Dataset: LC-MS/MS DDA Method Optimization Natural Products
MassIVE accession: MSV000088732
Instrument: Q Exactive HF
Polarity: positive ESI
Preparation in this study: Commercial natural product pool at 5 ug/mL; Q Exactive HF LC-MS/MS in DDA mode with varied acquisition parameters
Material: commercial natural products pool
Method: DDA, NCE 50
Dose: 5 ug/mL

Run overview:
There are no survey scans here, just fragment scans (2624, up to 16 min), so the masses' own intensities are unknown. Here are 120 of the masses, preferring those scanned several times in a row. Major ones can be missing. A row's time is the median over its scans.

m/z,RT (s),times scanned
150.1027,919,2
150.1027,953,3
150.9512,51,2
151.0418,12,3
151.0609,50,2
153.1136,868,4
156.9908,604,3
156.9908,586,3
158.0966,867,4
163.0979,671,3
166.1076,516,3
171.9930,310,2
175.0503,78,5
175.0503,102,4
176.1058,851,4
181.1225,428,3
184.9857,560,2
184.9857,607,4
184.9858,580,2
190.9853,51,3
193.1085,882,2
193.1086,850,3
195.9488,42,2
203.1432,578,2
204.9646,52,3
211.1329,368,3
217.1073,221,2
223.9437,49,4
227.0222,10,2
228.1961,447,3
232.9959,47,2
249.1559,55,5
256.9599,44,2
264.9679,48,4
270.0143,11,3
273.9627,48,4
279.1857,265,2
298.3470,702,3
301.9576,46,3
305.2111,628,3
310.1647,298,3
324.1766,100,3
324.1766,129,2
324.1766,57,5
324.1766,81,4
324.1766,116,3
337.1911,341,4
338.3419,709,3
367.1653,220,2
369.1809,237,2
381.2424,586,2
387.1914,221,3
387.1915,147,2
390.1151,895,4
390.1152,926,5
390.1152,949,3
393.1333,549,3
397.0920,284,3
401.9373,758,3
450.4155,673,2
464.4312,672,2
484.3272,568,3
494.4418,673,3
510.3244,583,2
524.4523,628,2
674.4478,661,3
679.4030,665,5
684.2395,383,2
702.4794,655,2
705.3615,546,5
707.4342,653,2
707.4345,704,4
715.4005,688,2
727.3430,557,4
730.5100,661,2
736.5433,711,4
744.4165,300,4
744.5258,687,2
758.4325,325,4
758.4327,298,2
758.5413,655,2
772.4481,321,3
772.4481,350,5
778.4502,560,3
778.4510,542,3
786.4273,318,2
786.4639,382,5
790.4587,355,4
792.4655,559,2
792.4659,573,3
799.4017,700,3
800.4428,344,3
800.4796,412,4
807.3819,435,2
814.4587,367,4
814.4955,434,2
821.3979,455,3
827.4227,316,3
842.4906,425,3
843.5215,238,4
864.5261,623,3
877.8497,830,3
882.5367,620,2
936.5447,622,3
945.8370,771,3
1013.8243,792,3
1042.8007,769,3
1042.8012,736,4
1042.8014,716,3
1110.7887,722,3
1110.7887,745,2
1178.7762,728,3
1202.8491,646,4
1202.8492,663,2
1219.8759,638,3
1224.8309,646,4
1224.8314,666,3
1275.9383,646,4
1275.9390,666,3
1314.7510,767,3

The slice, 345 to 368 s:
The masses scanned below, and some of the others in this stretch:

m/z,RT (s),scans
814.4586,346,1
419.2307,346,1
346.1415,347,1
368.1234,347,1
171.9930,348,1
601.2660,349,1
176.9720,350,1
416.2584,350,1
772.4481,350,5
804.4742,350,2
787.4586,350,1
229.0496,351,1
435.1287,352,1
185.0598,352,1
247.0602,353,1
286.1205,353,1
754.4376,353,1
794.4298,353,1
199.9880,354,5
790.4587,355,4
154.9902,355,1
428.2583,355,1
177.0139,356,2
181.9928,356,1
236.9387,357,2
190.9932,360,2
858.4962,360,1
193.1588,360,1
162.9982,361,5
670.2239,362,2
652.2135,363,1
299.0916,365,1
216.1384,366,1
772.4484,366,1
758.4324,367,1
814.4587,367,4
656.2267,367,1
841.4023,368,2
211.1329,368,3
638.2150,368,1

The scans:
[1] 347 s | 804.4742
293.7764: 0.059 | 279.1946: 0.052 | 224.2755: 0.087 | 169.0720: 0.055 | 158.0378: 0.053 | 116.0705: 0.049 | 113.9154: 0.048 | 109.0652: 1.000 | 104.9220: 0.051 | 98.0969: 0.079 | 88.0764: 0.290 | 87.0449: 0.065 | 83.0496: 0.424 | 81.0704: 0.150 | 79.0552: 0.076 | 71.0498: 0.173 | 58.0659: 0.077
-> Tentative composition C40H70NO15+.
Assigned peaks:
58.0659 = C3H8N+
71.0498 = C4H7O+
79.0552 = C6H7+
81.0704 = C6H9+
83.0496 = C5H7O+
87.0449 = C4H7O2+
88.0764 = C4H10NO+
98.0969 = C6H12N+
109.0652 = C7H9O+
116.0705 = C5H10NO2+

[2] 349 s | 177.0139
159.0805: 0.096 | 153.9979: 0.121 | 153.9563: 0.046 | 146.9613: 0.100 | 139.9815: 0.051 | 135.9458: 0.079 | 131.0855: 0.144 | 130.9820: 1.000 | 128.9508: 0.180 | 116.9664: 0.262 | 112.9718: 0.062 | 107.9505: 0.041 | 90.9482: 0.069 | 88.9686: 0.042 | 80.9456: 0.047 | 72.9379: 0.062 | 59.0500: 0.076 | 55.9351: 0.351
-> Likely inorganic or metal-containing ion.

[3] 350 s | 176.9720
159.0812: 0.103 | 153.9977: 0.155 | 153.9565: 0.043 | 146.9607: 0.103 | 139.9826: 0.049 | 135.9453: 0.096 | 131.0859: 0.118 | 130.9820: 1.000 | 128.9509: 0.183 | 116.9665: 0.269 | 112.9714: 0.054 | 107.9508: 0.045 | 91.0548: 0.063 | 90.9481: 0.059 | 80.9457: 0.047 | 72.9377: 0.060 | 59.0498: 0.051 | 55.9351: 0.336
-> Likely inorganic or metal-containing ion.

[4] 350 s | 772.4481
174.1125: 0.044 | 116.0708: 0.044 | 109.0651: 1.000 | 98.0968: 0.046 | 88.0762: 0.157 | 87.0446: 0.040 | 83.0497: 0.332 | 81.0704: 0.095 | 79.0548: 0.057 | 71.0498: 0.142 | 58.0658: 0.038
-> Composition C39H66NO14+; not identified further. Likely class: Organooxygen compounds.
Assigned peaks:
71.0498 = C4H7O+
79.0548 = C6H7+
81.0704 = C6H9+
83.0497 = C5H7O+
87.0446 = C4H7O2+
88.0762 = C4H10NO+
98.0968 = C6H12N+
109.0651 = C7H9O+
116.0708 = C5H10NO2+
174.1125 = C8H16NO3+

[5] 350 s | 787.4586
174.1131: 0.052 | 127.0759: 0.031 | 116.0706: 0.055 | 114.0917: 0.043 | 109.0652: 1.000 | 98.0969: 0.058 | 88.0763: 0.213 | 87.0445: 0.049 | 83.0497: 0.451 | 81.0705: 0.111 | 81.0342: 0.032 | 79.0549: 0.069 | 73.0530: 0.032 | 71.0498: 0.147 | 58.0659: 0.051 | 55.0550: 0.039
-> Composition C39H67N2O14+; not identified further.
Assigned peaks:
58.0659 = C3H8N+
71.0498 = C4H7O+
79.0549 = C6H7+
81.0705 = C6H9+
83.0497 = C5H7O+
87.0445 = C4H7O2+
88.0763 = C4H10NO+
98.0969 = C6H12N+
109.0652 = C7H9O+
114.0917 = C6H12NO+
116.0706 = C5H10NO2+
174.1131 = C8H16NO3+

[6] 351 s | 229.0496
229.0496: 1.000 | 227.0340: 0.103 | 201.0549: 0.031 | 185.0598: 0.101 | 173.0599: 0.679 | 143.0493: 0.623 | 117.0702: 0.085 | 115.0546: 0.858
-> Composition C13H9O4+; not identified further.
Assigned peaks:
115.0546 = C9H7+
143.0493 = C10H7O+ (C3H2O3 lost)
173.0599 = C11H9O2+ (C2O2 lost)
185.0598 = C12H9O2+ (CO2 lost)
229.0496 = precursor

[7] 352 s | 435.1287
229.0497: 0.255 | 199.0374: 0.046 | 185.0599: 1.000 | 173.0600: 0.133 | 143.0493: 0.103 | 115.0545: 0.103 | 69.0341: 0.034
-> Composition C21H23O10+; not identified further.
Ranked candidates for C21H22O10 [M+H]+:
CC1OCC2OC(OC3c4cc5c(cc4C=C4C(=O)OCC43)OCO5)C(O)C(O)C2O1 (in silico) 0.13
something else 0.87
Assigned peaks:
115.0545 = C9H7+
143.0493 = C10H7O+
173.0600 = C11H9O2+
185.0599 = C12H9O2+
229.0497 = C13H9O4+

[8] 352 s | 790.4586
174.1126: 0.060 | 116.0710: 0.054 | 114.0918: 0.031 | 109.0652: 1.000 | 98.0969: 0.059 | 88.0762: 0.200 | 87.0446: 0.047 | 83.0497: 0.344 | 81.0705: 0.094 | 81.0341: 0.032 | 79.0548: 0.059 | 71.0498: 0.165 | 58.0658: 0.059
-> Composition C39H68NO15+; not identified further. Likely class: Fatty Acyls.
Assigned peaks:
58.0658 = C3H8N+
71.0498 = C4H7O+
79.0548 = C6H7+
81.0705 = C6H9+
83.0497 = C5H7O+
87.0446 = C4H7O2+
88.0762 = C4H10NO+
98.0969 = C6H12N+
109.0652 = C7H9O+
116.0710 = C5H10NO2+
174.1126 = C8H16NO3+

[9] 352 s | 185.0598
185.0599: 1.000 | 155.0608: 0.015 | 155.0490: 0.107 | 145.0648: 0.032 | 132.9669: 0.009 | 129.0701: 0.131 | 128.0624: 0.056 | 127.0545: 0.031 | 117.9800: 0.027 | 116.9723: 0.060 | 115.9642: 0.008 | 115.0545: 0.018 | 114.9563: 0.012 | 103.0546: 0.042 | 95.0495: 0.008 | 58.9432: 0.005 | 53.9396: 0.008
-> Composition C12H9O2+; not identified further.
Assigned peaks:
103.0546 = C8H7+ (C4H2O2 lost)
115.0545 = C9H7+ (C3H2O2 lost)
127.0545 = C10H7+ (C2H2O2 lost)
128.0624 = C10H8+•
129.0701 = C10H9+ (C2O2 lost)
155.0490 = C11H7O+ (CH2O lost)
185.0599 = precursor

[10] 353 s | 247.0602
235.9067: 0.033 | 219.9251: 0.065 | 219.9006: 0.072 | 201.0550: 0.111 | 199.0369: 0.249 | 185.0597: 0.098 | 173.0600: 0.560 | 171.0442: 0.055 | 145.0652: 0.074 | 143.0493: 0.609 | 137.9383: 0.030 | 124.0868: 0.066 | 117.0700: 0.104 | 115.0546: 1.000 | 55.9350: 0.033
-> Likely formula C13H10O5 ([M+H]+, ion C13H11O5+).
Ranked candidates for C13H10O5 [M+H]+:
O=C1OCC2C(=O)c3cc4c(cc3CC12)OCO4 0.41
O=C1OCC2C3OC(c4cc5c(cc43)OCO5)C12 0.14
O=C1OCCC12Cc1cc3c(cc1C2=O)OCO3 0.03
something else 0.42
Assigned peaks:
115.0546 = C9H7+
117.0700 = C9H9+
143.0493 = C10H7O+
145.0652 = C10H9O+
171.0442 = C11H7O2+ (C2H4O3 lost)
173.0600 = C11H9O2+ (C2H2O3 lost)
185.0597 = C12H9O2+ (CH2O3 lost)
201.0550 = C12H9O3+ (CH2O2 lost)

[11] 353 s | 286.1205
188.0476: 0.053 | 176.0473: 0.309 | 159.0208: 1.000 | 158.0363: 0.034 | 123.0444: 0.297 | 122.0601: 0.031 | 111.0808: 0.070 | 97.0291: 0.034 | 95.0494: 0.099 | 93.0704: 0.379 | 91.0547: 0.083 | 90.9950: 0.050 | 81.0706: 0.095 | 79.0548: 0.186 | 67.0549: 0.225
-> Formula candidates: C13H21NO4P+, score 0.57. If C13H21NO4P+: fragment formulas: 188.0476 C7H11NO3P+, 176.0473 C6H11NO3P+, 159.0208 C6H8O3P+, 111.0808 C7H11O+, 95.0494 C6H7O+, 93.0704 C7H9+, 91.0547 C7H7+, 81.0706 C6H9+, 79.0548 C6H7+, 67.0549 C5H7+.

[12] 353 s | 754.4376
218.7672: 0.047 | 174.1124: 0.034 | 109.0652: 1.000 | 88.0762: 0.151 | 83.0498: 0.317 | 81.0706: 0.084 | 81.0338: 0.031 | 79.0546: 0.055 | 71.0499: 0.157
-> Composition C39H64NO13+; not identified further.
Assigned peaks:
71.0499 = C4H7O+
79.0546 = C6H7+
81.0706 = C6H9+
83.0498 = C5H7O+
88.0762 = C4H10NO+
109.0652 = C7H9O+

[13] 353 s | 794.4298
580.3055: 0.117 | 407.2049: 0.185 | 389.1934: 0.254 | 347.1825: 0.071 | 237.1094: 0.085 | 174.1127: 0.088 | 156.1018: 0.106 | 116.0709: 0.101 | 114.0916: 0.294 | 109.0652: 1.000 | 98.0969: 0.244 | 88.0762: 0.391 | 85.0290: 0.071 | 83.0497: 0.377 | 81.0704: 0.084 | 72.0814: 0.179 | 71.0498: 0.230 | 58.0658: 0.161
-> Tentatively Leucomycin A5, CCCC(=O)OC1C(C)OC(OC2C(C)OC(OC3C(CC=O)CC(C)C(O)C=CC=CCC(C)OC(=O)CC(O)C3OC)C(O)C2N(C)C)CC1(C)O or a related isomer (C39H65NO14, [M+Na]+).
Ranked candidates for C39H65NO14 [M+Na]+:
Leucomycin A5, CCCC(=O)OC1C(C)OC(OC2C(C)OC(OC3C(CC=O)CC(C)C(O)C=CC=CCC(C)OC(=O)CC(O)C3OC)C(O)C2N(C)C)CC1(C)O 0.24
something else 0.76
Assigned peaks:
58.0658 = C3H8N+
71.0498 = C4H7O+
72.0814 = C4H10N+
81.0704 = C6H9+
83.0497 = C5H7O+
85.0290 = C4H5O2+
88.0762 = C4H10NO+
98.0969 = C6H12N+
109.0652 = C7H9O+
114.0916 = C6H12NO+
116.0709 = C5H10NO2+
156.1018 = C8H14NO2+
174.1127 = C8H16NO3+
237.1094 = C11H18NaO4+
389.1934 = C20H30NaO6+
407.2049 = C20H32NaO7+

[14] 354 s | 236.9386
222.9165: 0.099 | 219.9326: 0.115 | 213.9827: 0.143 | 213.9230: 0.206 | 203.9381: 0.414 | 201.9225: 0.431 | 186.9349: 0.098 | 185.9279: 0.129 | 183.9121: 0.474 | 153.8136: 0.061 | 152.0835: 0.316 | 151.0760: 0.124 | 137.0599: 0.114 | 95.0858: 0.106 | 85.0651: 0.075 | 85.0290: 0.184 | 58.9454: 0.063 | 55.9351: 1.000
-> Likely inorganic or metal-containing ion.

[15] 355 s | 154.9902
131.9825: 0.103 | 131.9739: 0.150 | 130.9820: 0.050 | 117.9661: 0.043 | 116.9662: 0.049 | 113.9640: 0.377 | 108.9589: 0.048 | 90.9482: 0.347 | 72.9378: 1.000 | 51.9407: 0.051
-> Likely inorganic or metal-containing ion.

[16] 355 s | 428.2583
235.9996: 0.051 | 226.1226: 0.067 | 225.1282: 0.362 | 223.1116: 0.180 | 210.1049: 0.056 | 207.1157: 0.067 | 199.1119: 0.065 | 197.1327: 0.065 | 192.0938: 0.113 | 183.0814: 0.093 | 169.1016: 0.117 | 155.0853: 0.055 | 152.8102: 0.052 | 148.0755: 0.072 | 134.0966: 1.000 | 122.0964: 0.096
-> Tentative composition C29H34NO2+. Likely class: Steroids and steroid derivatives.
Assigned peaks:
122.0964 = C8H12N+
134.0966 = C9H12N+
148.0755 = C9H10NO+
155.0853 = C12H11+
169.1016 = C13H13+
183.0814 = C13H11O+
192.0938 = C15H12+•
197.1327 = C15H17+
199.1119 = C14H15O+
223.1116 = C16H15O+
225.1282 = C16H17O+
226.1226 = C15H16NO+

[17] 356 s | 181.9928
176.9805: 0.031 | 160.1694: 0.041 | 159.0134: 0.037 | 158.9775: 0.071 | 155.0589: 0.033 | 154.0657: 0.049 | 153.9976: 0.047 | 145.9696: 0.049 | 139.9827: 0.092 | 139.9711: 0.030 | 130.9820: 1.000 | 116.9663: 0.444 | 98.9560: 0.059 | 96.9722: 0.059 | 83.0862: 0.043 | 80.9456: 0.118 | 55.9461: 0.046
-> Likely inorganic or metal-containing ion.

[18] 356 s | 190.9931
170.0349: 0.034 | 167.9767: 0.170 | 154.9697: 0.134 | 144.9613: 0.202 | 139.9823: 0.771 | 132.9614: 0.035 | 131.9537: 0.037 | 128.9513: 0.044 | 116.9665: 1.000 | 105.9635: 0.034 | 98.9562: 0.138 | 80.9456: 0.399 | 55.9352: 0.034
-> Likely inorganic or metal-containing ion.

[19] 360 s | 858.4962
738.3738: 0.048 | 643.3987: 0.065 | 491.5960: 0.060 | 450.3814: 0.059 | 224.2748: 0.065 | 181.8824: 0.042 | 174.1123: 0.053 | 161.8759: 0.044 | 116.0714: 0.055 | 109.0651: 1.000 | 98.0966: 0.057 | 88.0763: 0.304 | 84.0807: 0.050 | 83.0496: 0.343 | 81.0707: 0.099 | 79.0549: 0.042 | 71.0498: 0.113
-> Fragments with one fitting formula: 109.0651 C7H9O+, 98.0966 C6H12N+, 88.0763 C4H10NO+, 84.0807 C5H10N+, 83.0496 C5H7O+, 71.0498 C4H7O+.

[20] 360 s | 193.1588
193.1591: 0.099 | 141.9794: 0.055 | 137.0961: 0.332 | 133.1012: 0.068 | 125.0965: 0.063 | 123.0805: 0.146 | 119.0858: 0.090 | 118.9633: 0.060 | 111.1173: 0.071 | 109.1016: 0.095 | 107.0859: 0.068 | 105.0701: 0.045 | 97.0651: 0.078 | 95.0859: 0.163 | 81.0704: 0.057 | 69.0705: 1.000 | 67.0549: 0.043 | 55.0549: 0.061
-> Tentatively Ionone, CC(=O)C=CC1C(C)=CCCC1(C)C (C13H20O, [M+H]+).
Ranked candidates for C13H20O [M+H]+:
Ionone, CC(=O)C=CC1C(C)=CCCC1(C)C 0.55
Cycloionone, CC1=CC=C2C(C)(C)CCCC2(C)O1 0.06
something else 0.39
Assigned peaks:
55.0549 = C4H7+
67.0549 = C5H7+
69.0705 = C5H9+
81.0704 = C6H9+
95.0859 = C7H11+ (C6H10O lost)
97.0651 = C6H9O+ (C7H12 lost)
105.0701 = C8H9+ (C5H12O lost)
107.0859 = C8H11+ (C5H10O lost)
109.1016 = C8H13+ (C5H8O lost)
111.1173 = C8H15+ (C5H6O lost)
119.0858 = C9H11+ (C4H10O lost)
123.0805 = C8H11O+ (C5H10 lost)
125.0965 = C8H13O+ (C5H8 lost)
133.1012 = C10H13+ (C3H8O lost)
137.0961 = C9H13O+ (C4H8 lost)
193.1591 = precursor

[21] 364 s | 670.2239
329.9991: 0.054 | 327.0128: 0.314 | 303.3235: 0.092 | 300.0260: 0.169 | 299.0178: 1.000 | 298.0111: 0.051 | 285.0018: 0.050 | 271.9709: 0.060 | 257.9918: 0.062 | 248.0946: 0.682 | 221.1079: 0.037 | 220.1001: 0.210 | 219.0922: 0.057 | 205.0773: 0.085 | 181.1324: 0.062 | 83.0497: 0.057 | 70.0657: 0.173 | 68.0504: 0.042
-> Tentatively CC(C)CC1C(=O)N2CCCC2C2(O)OC(NC(=O)C3(O)C=C4c5cccc6[nH]c(Br)c(c56)CC4N(C)C3)(C(C)C)C(=O)N12 or a related isomer (C32H40BrN5O6, [M+H]+). Likely class: Ergoline and derivatives.
Ranked candidates for C32H40BrN5O6 [M+H]+:
CC(C)CC1C(=O)N2CCCC2C2(O)OC(NC(=O)C3(O)C=C4c5cccc6[nH]c(Br)c(c56)CC4N(C)C3)(C(C)C)C(=O)N12 0.08
CC(C)CC1C(=O)N2CCCC2C2(O)OC(NC(=O)C3C=C4c5cccc6[nH]c(Br)c(c56)CC4[N+](C)([O-])C3)(C(C)C)C(=O)N12 0.07
CCC(C)C1C(=O)N2CCCC2C2(O)OC(NC(=O)C3(O)C=C4c5cccc6[nH]c(Br)c(c56)CC4N(C)C3)(C(C)C)C(=O)N12 (in silico) 0.03
something else 0.82
Assigned peaks:
68.0504 = C4H6N+
70.0657 = C4H8N+
83.0497 = C5H7O+
205.0773 = C14H9N2+
219.0922 = C15H11N2+
220.1001 = C15H12N2+•
248.0946 = C16H12N2O+•
257.9918 = C13H9BrN+
271.9709 = C13H7BrNO+
327.0128 = C16H12BrN2O+
329.9991 = C13H9BrN5O+

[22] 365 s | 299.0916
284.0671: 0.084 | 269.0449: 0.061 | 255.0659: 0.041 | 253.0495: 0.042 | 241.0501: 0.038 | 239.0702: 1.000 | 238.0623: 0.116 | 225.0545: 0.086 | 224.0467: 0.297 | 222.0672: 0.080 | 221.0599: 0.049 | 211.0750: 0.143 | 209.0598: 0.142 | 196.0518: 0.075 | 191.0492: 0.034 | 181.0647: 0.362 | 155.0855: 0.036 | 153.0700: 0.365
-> Composition C17H15O5+; not identified further.
Assigned peaks:
153.0700 = C12H9+
181.0647 = C13H9O+
209.0598 = C14H9O2+ (C3H6O3 lost)
211.0750 = C14H11O2+ (C3H4O3 lost)
221.0599 = C15H9O2+ (C2H6O3 lost)
224.0467 = C14H8O3+•
225.0545 = C14H9O3+ (C3H6O2 lost)
238.0623 = C15H10O3+•
239.0702 = C15H11O3+ (C2H4O2 lost)
253.0495 = C15H9O4+ (C2H6O lost)
255.0659 = C15H11O4+ (C2H4O lost)
269.0449 = C15H9O5+ (C2H6 lost)

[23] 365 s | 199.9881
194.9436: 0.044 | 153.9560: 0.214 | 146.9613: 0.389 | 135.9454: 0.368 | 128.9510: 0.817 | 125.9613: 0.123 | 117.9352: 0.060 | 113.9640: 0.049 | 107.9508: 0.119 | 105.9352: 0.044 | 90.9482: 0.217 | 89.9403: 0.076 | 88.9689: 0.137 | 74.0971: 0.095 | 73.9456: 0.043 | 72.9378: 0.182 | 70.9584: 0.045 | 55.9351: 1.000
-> Likely inorganic or metal-containing ion.

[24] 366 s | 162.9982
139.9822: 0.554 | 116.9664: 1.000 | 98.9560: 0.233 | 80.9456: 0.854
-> Likely inorganic or metal-containing ion.

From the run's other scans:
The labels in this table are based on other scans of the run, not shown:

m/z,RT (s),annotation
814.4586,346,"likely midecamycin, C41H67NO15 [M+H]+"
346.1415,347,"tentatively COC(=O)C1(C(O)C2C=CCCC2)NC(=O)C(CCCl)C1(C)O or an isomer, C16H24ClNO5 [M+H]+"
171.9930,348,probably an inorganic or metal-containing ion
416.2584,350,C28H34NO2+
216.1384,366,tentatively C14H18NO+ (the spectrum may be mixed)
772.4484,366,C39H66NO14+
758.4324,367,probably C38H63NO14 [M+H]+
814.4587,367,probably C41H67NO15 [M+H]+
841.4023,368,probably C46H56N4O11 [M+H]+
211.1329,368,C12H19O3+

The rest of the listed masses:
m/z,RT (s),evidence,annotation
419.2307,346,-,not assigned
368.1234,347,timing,probably [M+Na]+ of the molecule that gives 346.1415 (tentatively COC(=O)C1(C(O)C2C=CCCC2)NC(=O)C(CCCl)C1(C)O or an isomer)
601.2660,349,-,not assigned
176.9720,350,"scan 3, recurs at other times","probably an inorganic or metal-containing ion (perhaps background, or a peak's tail)"
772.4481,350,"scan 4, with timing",probably [M+H]+ of the molecule that gives 794.4298 (tentatively Leucomycin A5 or an isomer)
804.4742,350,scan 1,tentatively C40H70NO15+
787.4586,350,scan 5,C39H67N2O14+
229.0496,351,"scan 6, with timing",probably [M+H-H2O]+ of the molecule that gives 247.0602 (C13H10O5)
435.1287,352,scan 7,C21H23O10+
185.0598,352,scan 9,C12H9O2+
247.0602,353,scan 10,probably C13H10O5 [M+H]+
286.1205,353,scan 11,not assigned
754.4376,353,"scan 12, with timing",probably [M+H-H2O]+ of the molecule that gives 794.4298 (tentatively Leucomycin A5 or an isomer)
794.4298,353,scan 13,"tentatively Leucomycin A5 or an isomer, C39H65NO14 [M+Na]+"
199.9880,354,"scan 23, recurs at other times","probably an inorganic or metal-containing ion (perhaps background, or a peak's tail)"
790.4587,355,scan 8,C39H68NO15+
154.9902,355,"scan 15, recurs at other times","probably an inorganic or metal-containing ion (perhaps background, or a peak's tail)"
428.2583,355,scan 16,tentatively C29H34NO2+
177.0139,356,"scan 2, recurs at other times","probably an inorganic or metal-containing ion (perhaps background, or a peak's tail)"
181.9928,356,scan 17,probably an inorganic or metal-containing ion
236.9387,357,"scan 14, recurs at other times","probably an inorganic or metal-containing ion (perhaps background, or a peak's tail)"
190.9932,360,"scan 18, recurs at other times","probably an inorganic or metal-containing ion (perhaps background, or a peak's tail)"
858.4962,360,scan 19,not assigned
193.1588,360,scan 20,"tentatively Ionone, C13H20O [M+H]+"
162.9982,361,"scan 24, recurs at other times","probably an inorganic or metal-containing ion (perhaps background, or a peak's tail)"
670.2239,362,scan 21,"tentatively CC(C)CC1C(=O)N2CCCC2C2(O)OC(NC(=O)C3(O)C=C4c5cccc6[nH]c(Br)c(c56)CC4N(C)C3)(C(C)C)C(=O)N12 or an isomer, C32H40BrN5O6 [M+H]+"
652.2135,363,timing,probably [M+H-H2O]+ of the molecule that gives 670.2239 (C32H40BrN5O6)
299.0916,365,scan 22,C17H15O5+
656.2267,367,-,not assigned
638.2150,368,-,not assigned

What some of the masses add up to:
- At 347 s, 2 masses probably come from one molecule, tentatively COC(=O)C1(C(O)C2C=CCCC2)NC(=O)C(CCCl)C1(C)O or an isomer (C16H24ClNO5): 346.1415 [M+H]+ and 368.1234 [M+Na]+.
- At 353 s, 2 masses probably come from one molecule, C13H10O5: 247.0602 [M+H]+ and 229.0496 [M+H-H2O]+.
- At 353 s, 3 masses probably come from one molecule, tentatively Leucomycin A5 or an isomer (C39H65NO14): 794.4298 [M+Na]+, 772.4481 [M+H]+ and 754.4376 [M+H-H2O]+.
- At 362 s, 2 masses probably come from one molecule, tentatively CC(C)CC1C(=O)N2CCCC2C2(O)OC(NC(=O)C3(O)C=C4c5cccc6[nH]c(Br)c(c56)CC4N(C)C3)(C(C)C)C(=O)N12 or an isomer (C32H40BrN5O6): 670.2239 [M+H]+ and 652.2135 [M+H-H2O]+.